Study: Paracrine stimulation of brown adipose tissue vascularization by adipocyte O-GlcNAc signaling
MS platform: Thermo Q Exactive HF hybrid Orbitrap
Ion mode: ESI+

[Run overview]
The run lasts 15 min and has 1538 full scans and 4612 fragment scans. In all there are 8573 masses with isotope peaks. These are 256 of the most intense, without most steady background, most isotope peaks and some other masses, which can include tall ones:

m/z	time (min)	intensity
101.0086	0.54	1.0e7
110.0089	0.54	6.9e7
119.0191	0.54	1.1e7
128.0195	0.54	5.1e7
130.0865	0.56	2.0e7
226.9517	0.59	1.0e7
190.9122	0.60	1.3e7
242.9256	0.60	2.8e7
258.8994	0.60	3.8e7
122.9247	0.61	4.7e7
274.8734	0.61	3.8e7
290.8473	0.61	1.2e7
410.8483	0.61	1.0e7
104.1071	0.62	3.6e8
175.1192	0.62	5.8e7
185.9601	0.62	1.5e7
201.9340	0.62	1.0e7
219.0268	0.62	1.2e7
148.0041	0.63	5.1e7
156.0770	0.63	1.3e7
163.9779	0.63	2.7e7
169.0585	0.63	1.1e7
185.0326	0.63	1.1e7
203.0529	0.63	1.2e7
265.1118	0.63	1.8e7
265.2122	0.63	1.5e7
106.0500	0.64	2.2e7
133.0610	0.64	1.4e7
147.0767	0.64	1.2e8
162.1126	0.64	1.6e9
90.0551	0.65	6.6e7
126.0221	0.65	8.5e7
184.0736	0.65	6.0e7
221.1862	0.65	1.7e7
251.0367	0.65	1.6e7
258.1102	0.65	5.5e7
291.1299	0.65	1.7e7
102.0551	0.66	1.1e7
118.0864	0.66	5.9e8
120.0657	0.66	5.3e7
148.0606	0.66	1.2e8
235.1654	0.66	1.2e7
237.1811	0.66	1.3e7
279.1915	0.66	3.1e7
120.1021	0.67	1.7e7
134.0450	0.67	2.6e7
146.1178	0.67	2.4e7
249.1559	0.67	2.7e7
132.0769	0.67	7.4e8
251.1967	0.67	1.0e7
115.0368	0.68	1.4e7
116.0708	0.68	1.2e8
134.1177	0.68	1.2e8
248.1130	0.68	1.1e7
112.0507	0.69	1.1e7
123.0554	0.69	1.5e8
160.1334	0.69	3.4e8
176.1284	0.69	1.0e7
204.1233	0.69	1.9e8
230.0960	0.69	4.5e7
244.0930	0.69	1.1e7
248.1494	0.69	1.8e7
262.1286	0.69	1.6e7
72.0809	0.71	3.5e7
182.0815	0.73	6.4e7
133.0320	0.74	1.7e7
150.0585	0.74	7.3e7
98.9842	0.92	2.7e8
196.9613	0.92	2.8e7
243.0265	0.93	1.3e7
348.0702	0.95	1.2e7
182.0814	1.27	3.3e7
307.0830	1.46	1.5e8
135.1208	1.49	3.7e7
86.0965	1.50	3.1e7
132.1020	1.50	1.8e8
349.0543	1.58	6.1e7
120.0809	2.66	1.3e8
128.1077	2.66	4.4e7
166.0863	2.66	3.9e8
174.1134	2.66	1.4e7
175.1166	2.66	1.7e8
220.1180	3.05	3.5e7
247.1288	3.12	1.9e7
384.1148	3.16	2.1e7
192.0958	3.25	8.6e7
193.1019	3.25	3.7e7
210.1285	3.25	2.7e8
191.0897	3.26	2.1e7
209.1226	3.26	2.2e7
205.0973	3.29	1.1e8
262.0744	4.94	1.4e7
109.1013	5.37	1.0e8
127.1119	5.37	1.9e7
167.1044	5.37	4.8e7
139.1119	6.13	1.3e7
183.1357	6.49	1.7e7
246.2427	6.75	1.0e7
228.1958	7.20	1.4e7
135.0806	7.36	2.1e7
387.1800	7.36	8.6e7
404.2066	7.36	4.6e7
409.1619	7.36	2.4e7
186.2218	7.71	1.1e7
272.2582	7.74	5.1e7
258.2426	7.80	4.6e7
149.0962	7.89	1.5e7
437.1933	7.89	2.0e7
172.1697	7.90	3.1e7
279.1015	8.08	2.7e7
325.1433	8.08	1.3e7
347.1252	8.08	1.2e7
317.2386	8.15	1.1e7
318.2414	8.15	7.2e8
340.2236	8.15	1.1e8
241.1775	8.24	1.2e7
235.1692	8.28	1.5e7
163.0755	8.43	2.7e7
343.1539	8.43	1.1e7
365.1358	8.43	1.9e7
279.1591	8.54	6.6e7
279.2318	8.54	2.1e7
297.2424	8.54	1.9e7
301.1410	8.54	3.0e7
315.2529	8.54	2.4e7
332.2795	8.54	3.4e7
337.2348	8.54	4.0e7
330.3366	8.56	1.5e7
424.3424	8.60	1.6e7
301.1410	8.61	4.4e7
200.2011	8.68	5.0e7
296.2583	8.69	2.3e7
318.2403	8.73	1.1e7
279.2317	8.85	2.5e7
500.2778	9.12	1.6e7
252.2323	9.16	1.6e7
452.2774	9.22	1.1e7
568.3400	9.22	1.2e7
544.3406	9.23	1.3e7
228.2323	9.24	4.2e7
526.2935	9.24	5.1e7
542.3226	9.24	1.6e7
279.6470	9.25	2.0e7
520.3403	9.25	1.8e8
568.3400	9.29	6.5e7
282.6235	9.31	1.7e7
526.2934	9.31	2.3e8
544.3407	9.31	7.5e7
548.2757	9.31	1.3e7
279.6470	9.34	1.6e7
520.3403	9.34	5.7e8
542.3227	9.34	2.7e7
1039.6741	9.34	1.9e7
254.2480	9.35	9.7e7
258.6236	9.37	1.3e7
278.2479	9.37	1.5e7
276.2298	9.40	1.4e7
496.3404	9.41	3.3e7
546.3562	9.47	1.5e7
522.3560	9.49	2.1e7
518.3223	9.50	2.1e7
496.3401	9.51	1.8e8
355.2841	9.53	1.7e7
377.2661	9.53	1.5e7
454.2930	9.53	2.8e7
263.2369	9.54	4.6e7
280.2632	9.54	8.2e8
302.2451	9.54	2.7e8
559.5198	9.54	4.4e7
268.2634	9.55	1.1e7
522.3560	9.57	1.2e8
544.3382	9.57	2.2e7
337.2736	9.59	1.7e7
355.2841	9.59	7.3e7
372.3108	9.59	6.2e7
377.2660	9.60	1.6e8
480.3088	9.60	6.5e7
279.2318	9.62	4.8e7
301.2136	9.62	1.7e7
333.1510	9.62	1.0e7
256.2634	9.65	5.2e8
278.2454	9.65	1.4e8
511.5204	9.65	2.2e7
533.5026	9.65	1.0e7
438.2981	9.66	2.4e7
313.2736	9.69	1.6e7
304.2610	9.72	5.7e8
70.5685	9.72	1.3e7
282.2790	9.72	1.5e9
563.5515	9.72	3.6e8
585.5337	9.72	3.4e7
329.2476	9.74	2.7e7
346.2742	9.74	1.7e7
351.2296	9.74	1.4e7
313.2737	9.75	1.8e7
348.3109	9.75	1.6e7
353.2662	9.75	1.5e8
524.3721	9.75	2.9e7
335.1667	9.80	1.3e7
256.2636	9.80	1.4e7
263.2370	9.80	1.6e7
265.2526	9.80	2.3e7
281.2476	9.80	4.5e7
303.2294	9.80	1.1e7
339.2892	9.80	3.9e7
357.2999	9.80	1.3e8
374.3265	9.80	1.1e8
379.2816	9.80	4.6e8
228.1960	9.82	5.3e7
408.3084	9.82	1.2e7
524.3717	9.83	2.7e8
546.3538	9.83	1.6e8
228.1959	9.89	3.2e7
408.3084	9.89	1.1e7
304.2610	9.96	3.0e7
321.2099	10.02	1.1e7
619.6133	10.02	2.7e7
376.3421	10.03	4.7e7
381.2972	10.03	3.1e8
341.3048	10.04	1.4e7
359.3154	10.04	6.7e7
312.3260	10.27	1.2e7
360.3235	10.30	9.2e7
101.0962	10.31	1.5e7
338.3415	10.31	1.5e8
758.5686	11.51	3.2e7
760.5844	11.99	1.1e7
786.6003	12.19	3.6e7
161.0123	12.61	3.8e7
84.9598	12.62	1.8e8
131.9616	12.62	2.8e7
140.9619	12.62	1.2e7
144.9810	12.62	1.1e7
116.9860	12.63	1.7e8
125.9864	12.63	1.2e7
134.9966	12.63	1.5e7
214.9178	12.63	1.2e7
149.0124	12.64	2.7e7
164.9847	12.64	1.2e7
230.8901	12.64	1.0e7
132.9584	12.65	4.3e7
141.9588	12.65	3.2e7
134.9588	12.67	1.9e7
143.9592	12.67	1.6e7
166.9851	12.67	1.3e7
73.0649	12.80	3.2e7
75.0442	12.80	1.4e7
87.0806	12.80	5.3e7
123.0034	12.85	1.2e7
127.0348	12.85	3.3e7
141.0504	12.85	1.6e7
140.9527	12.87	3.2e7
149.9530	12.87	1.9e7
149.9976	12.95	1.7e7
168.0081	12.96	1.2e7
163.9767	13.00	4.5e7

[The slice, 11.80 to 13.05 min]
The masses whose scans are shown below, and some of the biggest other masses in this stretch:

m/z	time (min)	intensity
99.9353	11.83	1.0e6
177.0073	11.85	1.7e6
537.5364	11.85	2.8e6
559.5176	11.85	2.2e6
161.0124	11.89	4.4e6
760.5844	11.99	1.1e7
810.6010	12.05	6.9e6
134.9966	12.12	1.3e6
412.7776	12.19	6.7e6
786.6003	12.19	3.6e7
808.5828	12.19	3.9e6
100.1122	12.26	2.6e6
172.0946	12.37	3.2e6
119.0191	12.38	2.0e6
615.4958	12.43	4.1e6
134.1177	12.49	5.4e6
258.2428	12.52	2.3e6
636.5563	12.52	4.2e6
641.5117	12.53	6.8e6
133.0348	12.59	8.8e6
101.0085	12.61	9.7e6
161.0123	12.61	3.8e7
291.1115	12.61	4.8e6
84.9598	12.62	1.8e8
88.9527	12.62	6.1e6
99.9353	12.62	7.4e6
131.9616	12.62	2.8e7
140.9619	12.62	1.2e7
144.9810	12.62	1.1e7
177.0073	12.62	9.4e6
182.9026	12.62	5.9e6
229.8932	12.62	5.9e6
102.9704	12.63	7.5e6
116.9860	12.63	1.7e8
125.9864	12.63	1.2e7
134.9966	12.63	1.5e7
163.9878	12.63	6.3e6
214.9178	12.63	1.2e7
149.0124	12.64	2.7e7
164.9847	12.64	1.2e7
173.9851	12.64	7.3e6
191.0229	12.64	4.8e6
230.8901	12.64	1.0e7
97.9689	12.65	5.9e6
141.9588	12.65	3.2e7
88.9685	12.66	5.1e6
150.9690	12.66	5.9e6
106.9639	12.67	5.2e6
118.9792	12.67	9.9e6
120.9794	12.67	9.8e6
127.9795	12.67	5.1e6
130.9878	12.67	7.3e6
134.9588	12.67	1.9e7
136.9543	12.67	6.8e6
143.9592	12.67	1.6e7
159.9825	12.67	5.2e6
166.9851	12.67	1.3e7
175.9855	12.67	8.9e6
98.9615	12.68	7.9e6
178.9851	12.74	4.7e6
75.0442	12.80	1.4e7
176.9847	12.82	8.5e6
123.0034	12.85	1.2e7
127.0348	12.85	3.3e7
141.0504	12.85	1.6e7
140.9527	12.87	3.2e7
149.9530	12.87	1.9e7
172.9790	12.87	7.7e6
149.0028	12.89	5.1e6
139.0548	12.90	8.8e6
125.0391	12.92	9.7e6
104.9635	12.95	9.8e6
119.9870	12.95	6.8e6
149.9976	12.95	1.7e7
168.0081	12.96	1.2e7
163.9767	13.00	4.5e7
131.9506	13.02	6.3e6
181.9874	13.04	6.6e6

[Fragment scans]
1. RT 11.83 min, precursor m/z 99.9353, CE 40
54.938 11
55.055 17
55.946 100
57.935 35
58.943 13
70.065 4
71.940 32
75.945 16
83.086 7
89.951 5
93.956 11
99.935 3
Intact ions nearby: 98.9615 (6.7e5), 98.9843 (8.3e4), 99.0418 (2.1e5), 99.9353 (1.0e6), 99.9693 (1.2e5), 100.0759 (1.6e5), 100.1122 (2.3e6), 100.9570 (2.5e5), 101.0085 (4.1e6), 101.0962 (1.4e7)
Reads as inorganic or metal-containing ion. The spectrum may be mixed.

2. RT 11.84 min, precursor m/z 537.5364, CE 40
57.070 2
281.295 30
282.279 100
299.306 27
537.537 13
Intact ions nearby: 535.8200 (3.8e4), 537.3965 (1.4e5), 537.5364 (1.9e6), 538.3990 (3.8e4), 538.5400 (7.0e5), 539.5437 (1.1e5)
[M+H]+ of C34H68N2O2; probably N-[2-(hexadecanoylamino)ethyl]hexadecanamide, CCCCCCCCCCCCCCCC(=O)NCCNC(=O)CCCCCCCCCCCCCCC or a near isomer.
Peaks: m/z 281.295 C18H37N2+ | m/z 282.279 C18H36NO+ | m/z 299.306 C18H39N2O+ | m/z 537.537 C34H69N2O2+ (precursor)

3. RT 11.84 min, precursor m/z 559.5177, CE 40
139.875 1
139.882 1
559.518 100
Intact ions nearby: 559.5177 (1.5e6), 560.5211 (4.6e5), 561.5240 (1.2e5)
Appears at about the same time as scan 2, and together they fit one molecule, C34H68N2O2, as [M+H]+ there and [M+Na]+ here. So this ion is probably C34H68N2NaO2+.

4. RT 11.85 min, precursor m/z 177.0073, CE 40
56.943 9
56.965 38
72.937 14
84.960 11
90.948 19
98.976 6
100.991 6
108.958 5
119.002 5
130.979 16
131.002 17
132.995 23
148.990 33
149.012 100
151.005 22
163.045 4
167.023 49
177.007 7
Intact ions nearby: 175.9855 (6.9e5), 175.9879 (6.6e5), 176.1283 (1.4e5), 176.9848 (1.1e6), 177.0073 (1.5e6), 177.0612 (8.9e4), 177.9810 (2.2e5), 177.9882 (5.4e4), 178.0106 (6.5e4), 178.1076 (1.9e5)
Probably not a sample metabolite as such: calcium adduct ion, CaC5H8NO2Na+.

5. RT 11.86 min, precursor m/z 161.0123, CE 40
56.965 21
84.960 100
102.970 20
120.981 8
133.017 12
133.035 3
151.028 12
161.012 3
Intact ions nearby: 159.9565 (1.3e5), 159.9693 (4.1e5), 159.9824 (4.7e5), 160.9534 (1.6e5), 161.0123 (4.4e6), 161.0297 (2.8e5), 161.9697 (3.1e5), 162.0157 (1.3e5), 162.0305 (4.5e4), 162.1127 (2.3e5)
Probably not a sample metabolite as such: calcium adduct ion, CaC4H9O4+.

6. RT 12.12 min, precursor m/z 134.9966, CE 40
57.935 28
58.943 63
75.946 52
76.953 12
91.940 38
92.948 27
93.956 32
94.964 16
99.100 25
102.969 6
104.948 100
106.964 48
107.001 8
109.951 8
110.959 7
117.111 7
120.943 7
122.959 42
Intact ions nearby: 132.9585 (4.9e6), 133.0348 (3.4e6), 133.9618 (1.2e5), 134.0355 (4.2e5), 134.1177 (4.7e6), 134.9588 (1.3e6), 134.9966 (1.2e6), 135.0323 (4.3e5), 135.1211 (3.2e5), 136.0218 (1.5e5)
Reads as inorganic or metal-containing ion. The spectrum may be mixed.

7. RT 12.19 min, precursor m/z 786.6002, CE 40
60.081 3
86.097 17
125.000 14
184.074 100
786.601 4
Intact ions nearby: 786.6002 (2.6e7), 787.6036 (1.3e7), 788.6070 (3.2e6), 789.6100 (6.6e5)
[M+H]+ of PC 36:2, C44H84NO8P (rule-based lipid annotation). Sum composition; the individual chains are not resolved.
Peaks: m/z 86.097 C5H12N+ | m/z 125.000 C2H6O4P+ | m/z 184.074 C5H15NO4P+ | m/z 786.601 C44H85NO8P+ (precursor)

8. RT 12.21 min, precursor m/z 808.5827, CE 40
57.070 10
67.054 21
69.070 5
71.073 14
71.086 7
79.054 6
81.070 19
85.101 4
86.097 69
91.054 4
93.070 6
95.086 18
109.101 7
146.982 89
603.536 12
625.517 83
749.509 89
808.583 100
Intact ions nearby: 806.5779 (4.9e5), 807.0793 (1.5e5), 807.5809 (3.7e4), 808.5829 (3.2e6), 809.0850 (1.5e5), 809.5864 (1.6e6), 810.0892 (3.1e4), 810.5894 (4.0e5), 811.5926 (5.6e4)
Comes out with scan 7, and together they fit one molecule, C44H84NO8P, as [M+H]+ there and [M+Na]+ here. The ion is then C44H84NNaO8P+.
Peaks: m/z 57.070 C4H9+ | m/z 67.054 C5H7+ | m/z 69.070 C5H9+ | m/z 71.086 C5H11+ | m/z 79.054 C6H7+ | m/z 81.070 C6H9+ | m/z 85.101 C6H13+ | m/z 86.097 C5H12N+ | m/z 91.054 C7H7+ | m/z 93.070 C7H9+ | m/z 95.086 C7H11+ | m/z 109.101 C8H13+ | m/z 146.982 C2H5NaO4P+ | m/z 749.509 C41H75NaO8P+ (C3H9N lost) | m/z 808.583 C44H84NNaO8P+ (precursor)

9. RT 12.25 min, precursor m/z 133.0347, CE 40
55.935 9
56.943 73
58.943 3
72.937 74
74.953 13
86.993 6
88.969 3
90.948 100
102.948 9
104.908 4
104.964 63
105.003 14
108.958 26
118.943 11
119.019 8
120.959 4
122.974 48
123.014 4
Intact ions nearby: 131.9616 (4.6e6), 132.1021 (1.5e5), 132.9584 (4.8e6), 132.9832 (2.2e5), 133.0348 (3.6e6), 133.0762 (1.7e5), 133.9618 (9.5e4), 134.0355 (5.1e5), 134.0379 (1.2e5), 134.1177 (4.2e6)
Reads as inorganic or metal-containing ion. The spectrum may be mixed.

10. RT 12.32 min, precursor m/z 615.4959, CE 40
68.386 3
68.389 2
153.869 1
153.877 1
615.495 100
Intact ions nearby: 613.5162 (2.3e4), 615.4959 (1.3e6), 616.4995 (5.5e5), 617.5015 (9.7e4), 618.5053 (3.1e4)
Tentative composition C37H68NaO5+. A better scan would help confirm this.

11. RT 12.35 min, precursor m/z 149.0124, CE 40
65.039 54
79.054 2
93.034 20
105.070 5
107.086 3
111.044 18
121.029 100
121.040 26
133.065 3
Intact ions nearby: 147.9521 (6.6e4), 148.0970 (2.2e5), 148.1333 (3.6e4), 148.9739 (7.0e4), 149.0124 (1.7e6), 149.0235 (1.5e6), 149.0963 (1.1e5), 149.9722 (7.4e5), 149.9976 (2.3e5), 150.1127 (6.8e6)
No confident match or formula. The spectrum may be mixed.

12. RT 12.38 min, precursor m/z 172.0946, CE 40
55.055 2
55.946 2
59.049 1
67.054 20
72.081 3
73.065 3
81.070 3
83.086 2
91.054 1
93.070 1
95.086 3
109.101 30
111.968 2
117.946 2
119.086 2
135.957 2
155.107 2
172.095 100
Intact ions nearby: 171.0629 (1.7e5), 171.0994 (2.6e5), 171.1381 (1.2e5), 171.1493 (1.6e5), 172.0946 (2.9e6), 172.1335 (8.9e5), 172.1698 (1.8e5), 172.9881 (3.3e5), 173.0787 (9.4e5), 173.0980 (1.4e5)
No annotation.

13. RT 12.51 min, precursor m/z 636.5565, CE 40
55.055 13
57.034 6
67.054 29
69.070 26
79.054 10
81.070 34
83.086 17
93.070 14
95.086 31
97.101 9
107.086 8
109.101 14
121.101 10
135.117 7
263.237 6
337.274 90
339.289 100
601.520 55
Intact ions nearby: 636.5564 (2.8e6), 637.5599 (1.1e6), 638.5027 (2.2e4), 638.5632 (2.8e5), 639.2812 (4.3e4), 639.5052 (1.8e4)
Lipid: DG 18:1_18:2 (C39H70O5, [M+NH4]+).
Peaks: m/z 55.055 C4H7+ | m/z 57.034 C3H5O+ | m/z 67.054 C5H7+ | m/z 69.070 C5H9+ | m/z 79.054 C6H7+ | m/z 81.070 C6H9+ | m/z 83.086 C6H11+ | m/z 93.070 C7H9+ | m/z 95.086 C7H11+ | m/z 97.101 C7H13+ | m/z 107.086 C8H11+ | m/z 109.101 C8H13+ | m/z 121.101 C9H13+ | m/z 135.117 C10H15+ | m/z 263.237 C18H31O+ | m/z 337.274 C21H37O3+ | m/z 339.289 C21H39O3+ | m/z 601.520 C39H69O4+ (H2O + NH3 lost)

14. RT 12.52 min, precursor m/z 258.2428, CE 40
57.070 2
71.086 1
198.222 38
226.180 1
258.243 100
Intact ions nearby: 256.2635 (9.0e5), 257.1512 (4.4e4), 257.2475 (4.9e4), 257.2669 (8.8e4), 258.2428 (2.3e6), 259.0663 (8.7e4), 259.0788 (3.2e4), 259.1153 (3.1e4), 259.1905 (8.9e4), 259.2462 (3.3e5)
Tentatively 3-(dodecylamino)propanoic acid, CCCCCCCCCCCCNCCC(=O)O or a related isomer (C15H31NO2, [M+H]+). Likely class: Carboxylic acids and derivatives.
Peaks: m/z 57.070 C4H9+ | m/z 198.222 C13H28N+ (C2H4O2 lost) | m/z 258.243 C15H32NO2+ (precursor)

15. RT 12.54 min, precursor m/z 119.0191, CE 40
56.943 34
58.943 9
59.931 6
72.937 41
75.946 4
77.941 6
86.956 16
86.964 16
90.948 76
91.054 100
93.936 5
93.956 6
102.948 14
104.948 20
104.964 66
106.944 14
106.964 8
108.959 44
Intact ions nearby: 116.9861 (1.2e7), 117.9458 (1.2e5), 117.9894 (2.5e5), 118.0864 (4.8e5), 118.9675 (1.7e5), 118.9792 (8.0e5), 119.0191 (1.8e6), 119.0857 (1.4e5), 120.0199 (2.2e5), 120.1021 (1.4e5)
Reads as inorganic or metal-containing ion.

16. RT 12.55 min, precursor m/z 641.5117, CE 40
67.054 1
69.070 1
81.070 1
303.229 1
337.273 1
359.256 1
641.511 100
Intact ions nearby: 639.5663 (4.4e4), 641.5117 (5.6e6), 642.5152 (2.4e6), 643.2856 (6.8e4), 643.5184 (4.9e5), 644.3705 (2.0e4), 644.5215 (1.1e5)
Elutes with scan 13, and together they fit one molecule, C39H70O5, as [M+NH4]+ there and [M+Na]+ here. That would make the ion C39H70NaO5+.
Peaks: m/z 67.054 C5H7+ | m/z 69.070 C5H9+ | m/z 81.070 C6H9+ | m/z 303.229 C18H32NaO2+ | m/z 359.256 C21H36NaO3+ | m/z 641.511 C39H70NaO5+ (precursor)

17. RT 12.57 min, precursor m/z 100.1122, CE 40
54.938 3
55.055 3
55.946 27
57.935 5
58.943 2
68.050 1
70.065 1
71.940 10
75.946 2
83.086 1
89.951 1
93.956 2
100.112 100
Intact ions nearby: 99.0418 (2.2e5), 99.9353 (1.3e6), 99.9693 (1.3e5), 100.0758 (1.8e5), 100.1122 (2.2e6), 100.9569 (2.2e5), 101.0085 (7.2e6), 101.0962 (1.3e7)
The ion is C6H14N+.

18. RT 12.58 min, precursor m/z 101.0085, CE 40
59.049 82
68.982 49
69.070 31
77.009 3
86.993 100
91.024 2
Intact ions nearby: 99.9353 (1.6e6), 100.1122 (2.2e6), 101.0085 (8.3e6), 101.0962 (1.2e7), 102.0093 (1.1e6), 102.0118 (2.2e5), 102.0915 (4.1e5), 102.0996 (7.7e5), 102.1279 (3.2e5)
Probably not a sample metabolite as such: magnesium adduct ion, MgC2H5O3+. The spectrum may be mixed.

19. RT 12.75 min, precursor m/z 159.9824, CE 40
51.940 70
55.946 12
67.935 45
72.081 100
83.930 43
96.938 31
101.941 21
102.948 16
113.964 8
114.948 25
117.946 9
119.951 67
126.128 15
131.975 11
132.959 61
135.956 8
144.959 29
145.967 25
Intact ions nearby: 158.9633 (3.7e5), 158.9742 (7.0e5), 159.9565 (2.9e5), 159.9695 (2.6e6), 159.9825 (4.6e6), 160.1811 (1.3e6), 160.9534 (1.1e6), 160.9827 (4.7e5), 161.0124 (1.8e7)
Reads as inorganic or metal-containing ion.

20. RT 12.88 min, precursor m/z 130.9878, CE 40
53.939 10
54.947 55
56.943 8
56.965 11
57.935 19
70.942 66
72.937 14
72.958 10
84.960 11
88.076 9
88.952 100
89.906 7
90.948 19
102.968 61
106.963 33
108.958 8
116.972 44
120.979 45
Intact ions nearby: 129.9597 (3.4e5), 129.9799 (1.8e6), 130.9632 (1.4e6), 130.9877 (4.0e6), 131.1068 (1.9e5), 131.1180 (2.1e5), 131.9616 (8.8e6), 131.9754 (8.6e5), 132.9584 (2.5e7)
Reads as inorganic or metal-containing ion.

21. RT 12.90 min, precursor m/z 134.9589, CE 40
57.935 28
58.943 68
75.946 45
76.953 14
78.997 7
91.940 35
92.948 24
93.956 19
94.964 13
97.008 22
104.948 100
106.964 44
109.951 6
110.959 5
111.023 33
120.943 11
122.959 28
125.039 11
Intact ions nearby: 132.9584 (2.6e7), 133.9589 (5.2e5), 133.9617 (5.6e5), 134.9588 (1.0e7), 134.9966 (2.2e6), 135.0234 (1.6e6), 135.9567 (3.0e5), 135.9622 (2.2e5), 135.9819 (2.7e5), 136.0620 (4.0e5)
Reads as inorganic or metal-containing ion.

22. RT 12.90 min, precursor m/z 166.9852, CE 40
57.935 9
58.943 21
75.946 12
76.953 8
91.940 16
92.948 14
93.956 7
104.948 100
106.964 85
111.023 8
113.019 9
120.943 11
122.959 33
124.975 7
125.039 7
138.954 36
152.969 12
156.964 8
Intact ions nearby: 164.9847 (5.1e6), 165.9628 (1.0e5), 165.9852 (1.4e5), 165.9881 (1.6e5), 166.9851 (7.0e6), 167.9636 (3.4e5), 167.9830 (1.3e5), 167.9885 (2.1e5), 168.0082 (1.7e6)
Reads as inorganic or metal-containing ion.

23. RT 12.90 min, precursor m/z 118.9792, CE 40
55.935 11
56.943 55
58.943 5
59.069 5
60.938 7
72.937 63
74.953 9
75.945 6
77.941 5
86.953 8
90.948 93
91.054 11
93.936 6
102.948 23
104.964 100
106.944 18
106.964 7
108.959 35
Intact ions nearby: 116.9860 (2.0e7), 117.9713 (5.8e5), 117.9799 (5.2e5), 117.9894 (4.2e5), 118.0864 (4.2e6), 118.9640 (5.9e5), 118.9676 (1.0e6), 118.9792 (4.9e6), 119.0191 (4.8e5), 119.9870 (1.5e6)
Reads as inorganic or metal-containing ion.

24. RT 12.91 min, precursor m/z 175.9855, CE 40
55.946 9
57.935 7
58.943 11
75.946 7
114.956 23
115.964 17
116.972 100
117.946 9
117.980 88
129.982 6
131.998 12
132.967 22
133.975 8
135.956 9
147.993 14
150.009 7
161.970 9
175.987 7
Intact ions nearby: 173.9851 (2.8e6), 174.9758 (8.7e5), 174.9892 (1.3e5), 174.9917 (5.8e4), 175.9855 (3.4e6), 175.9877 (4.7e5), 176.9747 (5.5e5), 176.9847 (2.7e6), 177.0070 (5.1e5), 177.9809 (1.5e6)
Reads as inorganic or metal-containing ion.

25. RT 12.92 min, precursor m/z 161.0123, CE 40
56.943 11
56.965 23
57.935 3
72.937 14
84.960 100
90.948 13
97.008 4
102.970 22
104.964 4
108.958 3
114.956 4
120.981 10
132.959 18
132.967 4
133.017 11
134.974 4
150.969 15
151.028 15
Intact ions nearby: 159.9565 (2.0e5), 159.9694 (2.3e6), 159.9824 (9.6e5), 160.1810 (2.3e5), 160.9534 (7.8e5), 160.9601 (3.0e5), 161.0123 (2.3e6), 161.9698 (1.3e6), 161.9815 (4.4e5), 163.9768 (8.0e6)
Probably not a sample metabolite as such: calcium adduct ion, CaC4H9O4+.

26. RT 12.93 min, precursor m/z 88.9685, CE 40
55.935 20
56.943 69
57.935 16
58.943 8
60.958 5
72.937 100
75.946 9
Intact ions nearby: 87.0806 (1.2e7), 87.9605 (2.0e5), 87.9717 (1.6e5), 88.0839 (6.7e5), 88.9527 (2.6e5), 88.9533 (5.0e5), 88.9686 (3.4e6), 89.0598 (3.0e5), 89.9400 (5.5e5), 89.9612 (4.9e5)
Reads as inorganic or metal-containing ion.

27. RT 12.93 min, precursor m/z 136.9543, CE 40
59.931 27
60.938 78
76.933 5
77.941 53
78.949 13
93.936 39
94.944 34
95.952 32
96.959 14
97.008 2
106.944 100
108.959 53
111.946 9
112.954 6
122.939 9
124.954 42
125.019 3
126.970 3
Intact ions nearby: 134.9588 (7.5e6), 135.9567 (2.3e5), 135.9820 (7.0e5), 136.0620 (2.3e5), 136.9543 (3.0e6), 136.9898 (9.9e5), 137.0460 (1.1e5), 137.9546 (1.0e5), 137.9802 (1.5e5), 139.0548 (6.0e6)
Reads as inorganic or metal-containing ion.

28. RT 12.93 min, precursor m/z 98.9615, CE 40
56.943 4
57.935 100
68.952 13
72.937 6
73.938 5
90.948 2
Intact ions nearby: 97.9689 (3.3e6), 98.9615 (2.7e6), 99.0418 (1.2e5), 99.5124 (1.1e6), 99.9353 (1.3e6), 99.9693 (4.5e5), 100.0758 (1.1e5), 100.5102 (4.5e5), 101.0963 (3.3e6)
Reads as inorganic or metal-containing ion.

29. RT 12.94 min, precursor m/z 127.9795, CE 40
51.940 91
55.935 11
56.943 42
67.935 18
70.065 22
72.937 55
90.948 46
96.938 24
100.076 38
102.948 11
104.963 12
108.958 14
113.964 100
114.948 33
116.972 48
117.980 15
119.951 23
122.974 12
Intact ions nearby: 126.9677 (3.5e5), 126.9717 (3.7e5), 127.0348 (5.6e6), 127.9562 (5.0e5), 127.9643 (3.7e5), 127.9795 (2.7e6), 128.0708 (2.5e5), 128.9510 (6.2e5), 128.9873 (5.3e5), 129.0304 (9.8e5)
Reads as inorganic or metal-containing ion.

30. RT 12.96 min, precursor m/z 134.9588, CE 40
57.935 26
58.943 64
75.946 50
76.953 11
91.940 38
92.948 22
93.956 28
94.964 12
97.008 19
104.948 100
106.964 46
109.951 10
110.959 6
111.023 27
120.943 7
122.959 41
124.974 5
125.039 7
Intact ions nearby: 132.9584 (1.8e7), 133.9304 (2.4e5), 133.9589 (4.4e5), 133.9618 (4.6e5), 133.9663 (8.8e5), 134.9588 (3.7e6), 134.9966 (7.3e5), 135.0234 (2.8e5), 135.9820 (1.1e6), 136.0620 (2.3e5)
Reads as inorganic or metal-containing ion.

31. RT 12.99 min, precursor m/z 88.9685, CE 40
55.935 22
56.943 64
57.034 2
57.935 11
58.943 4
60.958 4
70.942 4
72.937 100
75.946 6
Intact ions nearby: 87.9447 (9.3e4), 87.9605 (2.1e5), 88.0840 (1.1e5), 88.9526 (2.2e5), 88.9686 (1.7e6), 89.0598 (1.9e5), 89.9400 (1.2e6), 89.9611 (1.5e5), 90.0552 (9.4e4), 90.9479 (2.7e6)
Reads as inorganic or metal-containing ion.

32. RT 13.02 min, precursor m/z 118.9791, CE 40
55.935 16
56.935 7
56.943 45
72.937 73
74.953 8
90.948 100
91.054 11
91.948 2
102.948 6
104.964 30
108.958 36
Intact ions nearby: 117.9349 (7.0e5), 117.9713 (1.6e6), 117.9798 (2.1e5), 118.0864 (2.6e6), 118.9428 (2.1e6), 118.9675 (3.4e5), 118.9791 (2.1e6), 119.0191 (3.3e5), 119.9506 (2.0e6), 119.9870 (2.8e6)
Reads as inorganic or metal-containing ion. The spectrum may be mixed.

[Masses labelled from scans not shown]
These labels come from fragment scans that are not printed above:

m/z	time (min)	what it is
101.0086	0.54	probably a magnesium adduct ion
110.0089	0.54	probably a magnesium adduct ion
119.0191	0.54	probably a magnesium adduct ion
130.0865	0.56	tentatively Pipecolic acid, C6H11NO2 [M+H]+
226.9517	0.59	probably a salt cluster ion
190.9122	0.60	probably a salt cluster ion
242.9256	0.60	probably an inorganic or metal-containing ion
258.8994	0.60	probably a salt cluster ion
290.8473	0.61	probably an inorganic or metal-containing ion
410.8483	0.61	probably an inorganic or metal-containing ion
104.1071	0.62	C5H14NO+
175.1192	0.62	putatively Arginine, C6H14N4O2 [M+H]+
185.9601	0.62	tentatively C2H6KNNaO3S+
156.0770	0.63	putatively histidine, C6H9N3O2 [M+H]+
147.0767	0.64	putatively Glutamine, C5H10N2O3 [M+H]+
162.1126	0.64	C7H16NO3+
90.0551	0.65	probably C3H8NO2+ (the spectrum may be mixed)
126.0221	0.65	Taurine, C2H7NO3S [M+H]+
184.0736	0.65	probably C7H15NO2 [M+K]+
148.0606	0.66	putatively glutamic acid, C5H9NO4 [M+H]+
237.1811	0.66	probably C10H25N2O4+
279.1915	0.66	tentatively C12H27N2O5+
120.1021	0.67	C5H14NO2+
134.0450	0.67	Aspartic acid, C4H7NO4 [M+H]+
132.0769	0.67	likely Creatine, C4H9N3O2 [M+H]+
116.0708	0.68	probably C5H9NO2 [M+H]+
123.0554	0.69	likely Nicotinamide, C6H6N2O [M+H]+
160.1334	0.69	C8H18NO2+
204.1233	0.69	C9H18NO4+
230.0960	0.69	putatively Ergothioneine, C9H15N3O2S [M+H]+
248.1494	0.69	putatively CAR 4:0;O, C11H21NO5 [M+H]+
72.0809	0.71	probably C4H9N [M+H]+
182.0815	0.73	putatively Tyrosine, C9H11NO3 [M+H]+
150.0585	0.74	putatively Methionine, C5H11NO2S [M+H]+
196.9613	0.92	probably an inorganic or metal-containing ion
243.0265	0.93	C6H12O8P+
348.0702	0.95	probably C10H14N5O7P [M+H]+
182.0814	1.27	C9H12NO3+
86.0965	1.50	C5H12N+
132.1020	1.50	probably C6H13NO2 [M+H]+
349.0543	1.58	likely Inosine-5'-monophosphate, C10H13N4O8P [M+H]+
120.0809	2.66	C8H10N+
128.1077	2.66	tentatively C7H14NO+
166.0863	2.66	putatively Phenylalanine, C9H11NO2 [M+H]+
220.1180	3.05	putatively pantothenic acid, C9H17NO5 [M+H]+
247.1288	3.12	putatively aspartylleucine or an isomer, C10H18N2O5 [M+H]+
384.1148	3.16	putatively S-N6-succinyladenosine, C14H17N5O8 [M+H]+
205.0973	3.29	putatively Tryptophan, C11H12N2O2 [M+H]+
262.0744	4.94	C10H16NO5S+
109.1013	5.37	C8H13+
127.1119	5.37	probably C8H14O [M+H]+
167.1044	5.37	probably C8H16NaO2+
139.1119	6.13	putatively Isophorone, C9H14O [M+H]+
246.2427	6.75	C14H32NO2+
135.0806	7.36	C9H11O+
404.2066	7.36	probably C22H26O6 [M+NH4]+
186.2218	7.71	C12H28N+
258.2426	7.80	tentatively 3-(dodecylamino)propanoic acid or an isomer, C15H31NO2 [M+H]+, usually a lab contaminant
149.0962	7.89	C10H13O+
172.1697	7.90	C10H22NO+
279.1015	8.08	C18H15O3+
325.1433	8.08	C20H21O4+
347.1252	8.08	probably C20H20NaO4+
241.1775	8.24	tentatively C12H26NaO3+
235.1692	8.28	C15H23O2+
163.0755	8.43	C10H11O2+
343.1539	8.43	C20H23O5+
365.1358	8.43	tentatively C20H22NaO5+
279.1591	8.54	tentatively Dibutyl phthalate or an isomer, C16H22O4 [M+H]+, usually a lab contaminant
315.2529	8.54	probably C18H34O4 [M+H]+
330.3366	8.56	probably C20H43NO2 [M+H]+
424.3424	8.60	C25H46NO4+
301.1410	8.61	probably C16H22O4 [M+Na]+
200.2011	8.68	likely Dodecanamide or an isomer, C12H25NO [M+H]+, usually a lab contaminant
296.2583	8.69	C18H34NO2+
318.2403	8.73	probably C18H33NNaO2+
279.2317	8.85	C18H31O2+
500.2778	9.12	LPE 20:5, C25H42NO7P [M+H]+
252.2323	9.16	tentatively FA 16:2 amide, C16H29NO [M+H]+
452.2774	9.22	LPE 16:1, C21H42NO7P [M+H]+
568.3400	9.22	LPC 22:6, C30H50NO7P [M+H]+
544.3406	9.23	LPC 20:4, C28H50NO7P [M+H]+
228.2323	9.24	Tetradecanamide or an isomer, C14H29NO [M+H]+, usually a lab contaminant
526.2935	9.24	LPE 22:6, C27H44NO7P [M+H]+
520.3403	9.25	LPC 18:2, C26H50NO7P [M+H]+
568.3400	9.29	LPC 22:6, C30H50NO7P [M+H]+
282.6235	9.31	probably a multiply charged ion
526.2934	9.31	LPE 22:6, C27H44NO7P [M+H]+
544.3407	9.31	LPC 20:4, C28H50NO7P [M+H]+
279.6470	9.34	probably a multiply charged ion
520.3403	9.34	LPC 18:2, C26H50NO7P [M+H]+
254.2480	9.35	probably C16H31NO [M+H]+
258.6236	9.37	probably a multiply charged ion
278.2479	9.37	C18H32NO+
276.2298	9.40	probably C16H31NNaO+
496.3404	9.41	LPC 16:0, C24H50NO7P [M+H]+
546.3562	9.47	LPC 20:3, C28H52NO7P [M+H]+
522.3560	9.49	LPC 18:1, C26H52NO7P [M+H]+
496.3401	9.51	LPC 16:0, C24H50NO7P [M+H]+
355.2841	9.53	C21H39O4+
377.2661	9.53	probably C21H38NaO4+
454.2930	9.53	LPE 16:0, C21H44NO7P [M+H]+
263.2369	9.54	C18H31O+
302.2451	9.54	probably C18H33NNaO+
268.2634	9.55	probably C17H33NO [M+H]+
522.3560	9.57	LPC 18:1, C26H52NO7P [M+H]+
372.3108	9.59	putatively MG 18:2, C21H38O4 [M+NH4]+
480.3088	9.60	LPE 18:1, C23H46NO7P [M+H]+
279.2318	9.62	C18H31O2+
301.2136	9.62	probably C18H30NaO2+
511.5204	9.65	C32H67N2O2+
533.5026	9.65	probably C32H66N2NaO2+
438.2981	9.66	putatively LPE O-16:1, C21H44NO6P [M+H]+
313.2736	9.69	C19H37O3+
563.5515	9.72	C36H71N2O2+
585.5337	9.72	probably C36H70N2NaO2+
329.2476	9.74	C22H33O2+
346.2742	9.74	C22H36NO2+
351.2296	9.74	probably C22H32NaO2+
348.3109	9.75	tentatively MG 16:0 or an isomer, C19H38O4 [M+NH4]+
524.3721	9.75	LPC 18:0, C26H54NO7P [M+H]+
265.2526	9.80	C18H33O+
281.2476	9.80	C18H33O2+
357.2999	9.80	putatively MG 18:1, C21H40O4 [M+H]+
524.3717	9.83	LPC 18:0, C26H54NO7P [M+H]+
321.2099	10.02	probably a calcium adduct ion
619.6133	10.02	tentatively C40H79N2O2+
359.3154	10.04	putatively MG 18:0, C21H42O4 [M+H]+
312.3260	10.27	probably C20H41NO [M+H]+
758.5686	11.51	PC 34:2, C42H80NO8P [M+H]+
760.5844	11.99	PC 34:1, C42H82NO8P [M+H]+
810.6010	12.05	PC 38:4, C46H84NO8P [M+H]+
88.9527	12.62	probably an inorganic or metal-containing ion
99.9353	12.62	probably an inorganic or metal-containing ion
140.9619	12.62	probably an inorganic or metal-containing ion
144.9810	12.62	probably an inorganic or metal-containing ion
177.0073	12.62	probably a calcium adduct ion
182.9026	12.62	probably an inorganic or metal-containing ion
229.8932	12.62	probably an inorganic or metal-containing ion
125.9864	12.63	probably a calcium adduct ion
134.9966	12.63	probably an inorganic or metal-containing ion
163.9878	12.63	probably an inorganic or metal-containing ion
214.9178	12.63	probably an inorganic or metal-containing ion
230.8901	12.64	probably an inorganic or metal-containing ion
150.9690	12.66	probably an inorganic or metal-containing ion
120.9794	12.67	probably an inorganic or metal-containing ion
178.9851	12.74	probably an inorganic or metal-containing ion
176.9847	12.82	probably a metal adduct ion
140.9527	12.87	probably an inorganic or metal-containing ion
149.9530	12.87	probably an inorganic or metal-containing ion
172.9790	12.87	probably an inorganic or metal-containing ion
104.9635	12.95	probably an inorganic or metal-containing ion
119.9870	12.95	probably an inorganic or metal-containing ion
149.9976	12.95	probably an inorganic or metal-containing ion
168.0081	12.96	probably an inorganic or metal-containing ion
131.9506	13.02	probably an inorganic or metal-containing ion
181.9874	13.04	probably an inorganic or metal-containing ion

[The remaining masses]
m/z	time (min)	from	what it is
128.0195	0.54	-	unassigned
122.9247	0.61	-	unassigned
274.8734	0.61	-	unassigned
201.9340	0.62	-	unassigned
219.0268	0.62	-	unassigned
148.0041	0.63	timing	probably [M+Na]+ of the molecule that gives 126.0221 (Taurine)
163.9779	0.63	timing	probably [M+K]+ of the molecule that gives 126.0221 (Taurine)
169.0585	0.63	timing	probably [M+Na]+ of the molecule that gives 147.0767 (putatively Glutamine)
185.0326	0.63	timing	probably [M+K]+ of the molecule that gives 147.0767 (putatively Glutamine)
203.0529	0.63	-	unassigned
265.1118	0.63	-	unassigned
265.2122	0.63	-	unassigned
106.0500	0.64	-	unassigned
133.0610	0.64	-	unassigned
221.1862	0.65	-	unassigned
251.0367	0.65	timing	probably [2M+H]+ of the molecule that gives 126.0221 (Taurine)
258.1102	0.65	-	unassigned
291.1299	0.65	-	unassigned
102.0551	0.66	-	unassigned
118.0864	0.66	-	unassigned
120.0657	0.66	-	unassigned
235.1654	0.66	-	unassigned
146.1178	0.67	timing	probably [M+H]+ of the molecule that gives 184.0736 (C7H15NO2)
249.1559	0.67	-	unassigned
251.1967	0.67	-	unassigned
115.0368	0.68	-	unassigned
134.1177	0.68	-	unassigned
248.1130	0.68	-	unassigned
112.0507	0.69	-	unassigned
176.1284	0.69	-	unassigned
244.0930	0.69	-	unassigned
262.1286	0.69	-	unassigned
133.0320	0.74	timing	probably [M+H-NH3]+ of the molecule that gives 150.0585 (putatively Methionine)
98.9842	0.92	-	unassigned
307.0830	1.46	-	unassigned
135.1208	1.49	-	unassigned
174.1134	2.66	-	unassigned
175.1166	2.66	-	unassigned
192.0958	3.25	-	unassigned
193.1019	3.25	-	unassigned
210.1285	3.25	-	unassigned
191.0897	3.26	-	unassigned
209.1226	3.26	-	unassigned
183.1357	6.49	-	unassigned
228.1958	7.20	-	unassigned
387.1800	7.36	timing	probably [M+H]+ of the molecule that gives 404.2066 (C22H26O6)
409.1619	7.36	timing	probably [M+Na]+ of the molecule that gives 404.2066 (C22H26O6)
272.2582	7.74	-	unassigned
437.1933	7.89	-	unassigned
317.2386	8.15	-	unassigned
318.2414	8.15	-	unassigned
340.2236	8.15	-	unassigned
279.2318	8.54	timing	probably [M+H-2H2O]+ of the molecule that gives 315.2529 (C18H34O4)
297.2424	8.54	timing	probably [M+H-H2O]+ of the molecule that gives 315.2529 (C18H34O4)
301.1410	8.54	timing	probably [M+Na]+ of the molecule that gives 279.1591 (tentatively Dibutyl phthalate or an isomer), usually a lab contaminant
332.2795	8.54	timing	probably [M+NH4]+ of the molecule that gives 315.2529 (C18H34O4)
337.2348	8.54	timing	probably [M+Na]+ of the molecule that gives 315.2529 (C18H34O4)
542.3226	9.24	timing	probably [M+Na]+ of the molecule that gives 520.3403 (LPC 18:2)
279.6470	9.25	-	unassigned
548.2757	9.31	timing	probably [M+Na]+ of the molecule that gives 526.2934 (LPE 22:6)
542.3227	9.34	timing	probably [M+Na]+ of the molecule that gives 520.3403 (LPC 18:2)
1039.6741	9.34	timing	probably [2M+H]+ of the molecule that gives 520.3403 (LPC 18:2)
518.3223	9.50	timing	probably [M+Na]+ of the molecule that gives 496.3401 (LPC 16:0)
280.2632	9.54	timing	probably [M+H]+ of the molecule that gives 302.2451 (C18H33NO)
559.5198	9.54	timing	probably [2M+H]+ of the molecule that gives 302.2451 (C18H33NO)
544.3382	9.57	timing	probably [M+Na]+ of the molecule that gives 522.3560 (LPC 18:1)
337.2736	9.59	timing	probably [M+H-H2O]+ of the molecule that gives 372.3108 (putatively MG 18:2)
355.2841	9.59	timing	probably [M+H]+ of the molecule that gives 372.3108 (putatively MG 18:2)
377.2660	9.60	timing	probably [M+Na]+ of the molecule that gives 372.3108 (putatively MG 18:2)
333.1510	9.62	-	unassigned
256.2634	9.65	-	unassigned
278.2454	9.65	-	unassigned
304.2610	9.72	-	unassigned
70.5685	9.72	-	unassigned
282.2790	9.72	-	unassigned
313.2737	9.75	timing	probably [M+H-H2O]+ of the molecule that gives 348.3109 (tentatively MG 16:0 or an isomer)
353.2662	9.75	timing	probably [M+Na]+ of the molecule that gives 348.3109 (tentatively MG 16:0 or an isomer)
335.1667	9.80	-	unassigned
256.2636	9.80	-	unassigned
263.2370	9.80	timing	probably [M+H-H2O]+ of the molecule that gives 281.2476 (C18H32O2)
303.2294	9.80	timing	probably [M+Na]+ of the molecule that gives 281.2476 (C18H32O2)
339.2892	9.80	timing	probably [M+H-H2O]+ of the molecule that gives 357.2999 (putatively MG 18:1)
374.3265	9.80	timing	probably [M+NH4]+ of the molecule that gives 357.2999 (putatively MG 18:1)
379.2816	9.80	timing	probably [M+Na]+ of the molecule that gives 357.2999 (putatively MG 18:1)
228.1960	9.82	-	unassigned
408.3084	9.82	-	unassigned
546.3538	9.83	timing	probably [M+Na]+ of the molecule that gives 524.3717 (LPC 18:0)
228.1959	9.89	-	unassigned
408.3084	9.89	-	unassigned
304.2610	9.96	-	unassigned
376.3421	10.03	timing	probably [M+NH4]+ of the molecule that gives 359.3154 (putatively MG 18:0)
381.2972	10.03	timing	probably [M+Na]+ of the molecule that gives 359.3154 (putatively MG 18:0)
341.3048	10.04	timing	probably [M+H-H2O]+ of the molecule that gives 359.3154 (putatively MG 18:0)
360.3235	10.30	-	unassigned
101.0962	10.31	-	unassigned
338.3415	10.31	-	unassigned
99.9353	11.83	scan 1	probably an inorganic or metal-containing ion
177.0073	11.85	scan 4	probably a calcium adduct ion
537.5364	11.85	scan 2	likely N-[2-(hexadecanoylamino)ethyl]hexadecanamide or an isomer, C34H68N2O2 [M+H]+, usually a lab contaminant
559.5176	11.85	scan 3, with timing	probably [M+Na]+ of the molecule that gives 537.5364 (likely N-[2-(hexadecanoylamino)ethyl]hexadecanamide or an isomer), usually a lab contaminant
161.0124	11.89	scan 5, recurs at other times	probably a calcium adduct ion (perhaps background, or a peak's tail)
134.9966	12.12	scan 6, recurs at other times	probably an inorganic or metal-containing ion (perhaps background, or a peak's tail)
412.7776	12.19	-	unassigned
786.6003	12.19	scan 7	PC 36:2, C44H84NO8P [M+H]+
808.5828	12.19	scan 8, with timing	probably [M+Na]+ of the molecule that gives 786.6003 (PC 36:2)
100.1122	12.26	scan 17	probably C6H14N+
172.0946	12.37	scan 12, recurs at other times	unassigned (perhaps background, or a peak's tail)
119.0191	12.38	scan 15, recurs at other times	probably an inorganic or metal-containing ion (perhaps background, or a peak's tail)
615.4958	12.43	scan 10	tentatively C37H68NaO5+
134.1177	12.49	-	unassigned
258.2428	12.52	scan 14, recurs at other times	tentatively 3-(dodecylamino)propanoic acid or an isomer, C15H31NO2 [M+H]+, usually a lab contaminant (perhaps background, or a peak's tail)
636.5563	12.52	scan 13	DG 18:1_18:2, C39H70O5 [M+NH4]+
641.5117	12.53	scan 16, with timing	probably [M+Na]+ of the molecule that gives 636.5563 (DG 18:1_18:2)
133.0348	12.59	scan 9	probably an inorganic or metal-containing ion
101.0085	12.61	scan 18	probably a magnesium adduct ion
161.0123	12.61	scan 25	probably a calcium adduct ion
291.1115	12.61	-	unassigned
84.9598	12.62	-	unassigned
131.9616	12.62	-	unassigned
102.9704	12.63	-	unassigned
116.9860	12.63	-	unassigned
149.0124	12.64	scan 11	unassigned
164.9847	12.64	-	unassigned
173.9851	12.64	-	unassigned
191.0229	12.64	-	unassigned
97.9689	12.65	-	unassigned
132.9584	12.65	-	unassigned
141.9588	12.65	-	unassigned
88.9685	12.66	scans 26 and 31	probably an inorganic or metal-containing ion
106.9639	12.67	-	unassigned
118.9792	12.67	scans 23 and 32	probably an inorganic or metal-containing ion
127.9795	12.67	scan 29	probably an inorganic or metal-containing ion
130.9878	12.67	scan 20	probably an inorganic or metal-containing ion
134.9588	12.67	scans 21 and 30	probably an inorganic or metal-containing ion
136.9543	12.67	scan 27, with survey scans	probably an isotope peak of 134.9588
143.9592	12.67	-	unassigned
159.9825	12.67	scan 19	probably an inorganic or metal-containing ion
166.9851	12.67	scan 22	probably an inorganic or metal-containing ion
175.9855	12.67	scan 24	probably an inorganic or metal-containing ion
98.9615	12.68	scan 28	probably an inorganic or metal-containing ion
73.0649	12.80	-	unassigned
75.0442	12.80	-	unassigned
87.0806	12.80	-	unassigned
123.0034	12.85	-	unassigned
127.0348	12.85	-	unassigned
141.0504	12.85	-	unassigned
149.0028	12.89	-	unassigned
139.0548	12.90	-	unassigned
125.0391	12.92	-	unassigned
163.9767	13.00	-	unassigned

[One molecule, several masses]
- At 0.64 min, 3 masses probably come from one molecule, putatively Glutamine (C5H10N2O3): 147.0767 [M+H]+, 169.0585 [M+Na]+ and 185.0326 [M+K]+.
- At 0.65 min, 4 masses probably come from one molecule, Taurine (C2H7NO3S): 126.0221 [M+H]+, 148.0041 [M+Na]+, 163.9779 [M+K]+ and 251.0367 [2M+H]+.
- At 0.65 min, 2 masses probably come from one molecule, C7H15NO2: 184.0736 [M+K]+ and 146.1178 [M+H]+.
- At 0.74 min, 2 masses probably come from one molecule, putatively Methionine (C5H11NO2S): 150.0585 [M+H]+ and 133.0320 [M+H-NH3]+.
- At 7.36 min, 3 masses probably come from one molecule, C22H26O6: 404.2066 [M+NH4]+, 387.1800 [M+H]+ and 409.1619 [M+Na]+.
- At 8.54 min, 2 masses probably come from one molecule, tentatively Dibutyl phthalate or an isomer (C16H22O4), usually a lab contaminant: 279.1591 [M+H]+ and 301.1410 [M+Na]+.
- At 8.54 min, 5 masses probably come from one molecule, C18H34O4: 315.2529 [M+H]+, 337.2348 [M+Na]+, 332.2795 [M+NH4]+, 297.2424 [M+H-H2O]+ and 279.2318 [M+H-2H2O]+.
- At 9.25 min, 2 masses probably come from one molecule, LPC 18:2 (C26H50NO7P): 520.3403 [M+H]+ and 542.3226 [M+Na]+.
- At 9.31 min, 2 masses probably come from one molecule, LPE 22:6 (C27H44NO7P): 526.2934 [M+H]+ and 548.2757 [M+Na]+.
- At 9.34 min, 3 masses probably come from one molecule, LPC 18:2 (C26H50NO7P): 520.3403 [M+H]+, 542.3227 [M+Na]+ and 1039.6741 [2M+H]+.
- At 9.51 min, 2 masses probably come from one molecule, LPC 16:0 (C24H50NO7P): 496.3401 [M+H]+ and 518.3223 [M+Na]+.
- At 9.54 min, 3 masses probably come from one molecule, C18H33NO: 302.2451 [M+Na]+, 280.2632 [M+H]+ and 559.5198 [2M+H]+.
- At 9.57 min, 2 masses probably come from one molecule, LPC 18:1 (C26H52NO7P): 522.3560 [M+H]+ and 544.3382 [M+Na]+.
- At 9.59 min, 4 masses probably come from one molecule, putatively MG 18:2 (C21H38O4): 372.3108 [M+NH4]+, 355.2841 [M+H]+, 377.2660 [M+Na]+ and 337.2736 [M+H-H2O]+.
- At 9.75 min, 3 masses probably come from one molecule, tentatively MG 16:0 or an isomer (C19H38O4): 348.3109 [M+NH4]+, 353.2662 [M+Na]+ and 313.2737 [M+H-H2O]+.
- At 9.80 min, 4 masses probably come from one molecule, putatively MG 18:1 (C21H40O4): 357.2999 [M+H]+, 379.2816 [M+Na]+, 374.3265 [M+NH4]+ and 339.2892 [M+H-H2O]+.
- At 9.80 min, 3 masses probably come from one molecule, C18H32O2: 281.2476 [M+H]+, 303.2294 [M+Na]+ and 263.2370 [M+H-H2O]+.
- At 9.83 min, 2 masses probably come from one molecule, LPC 18:0 (C26H54NO7P): 524.3717 [M+H]+ and 546.3538 [M+Na]+.
- At 10.04 min, 4 masses probably come from one molecule, putatively MG 18:0 (C21H42O4): 359.3154 [M+H]+, 381.2972 [M+Na]+, 376.3421 [M+NH4]+ and 341.3048 [M+H-H2O]+.
- At 11.85 min, 2 masses probably come from one molecule, likely N-[2-(hexadecanoylamino)ethyl]hexadecanamide or an isomer (C34H68N2O2), usually a lab contaminant: 537.5364 [M+H]+ and 559.5176 [M+Na]+.
- At 12.19 min, 2 masses probably come from one molecule, PC 36:2 (C44H84NO8P): 786.6003 [M+H]+ and 808.5828 [M+Na]+.
- At 12.52 min, 2 masses probably come from one molecule, DG 18:1_18:2 (C39H70O5): 636.5563 [M+NH4]+ and 641.5117 [M+Na]+.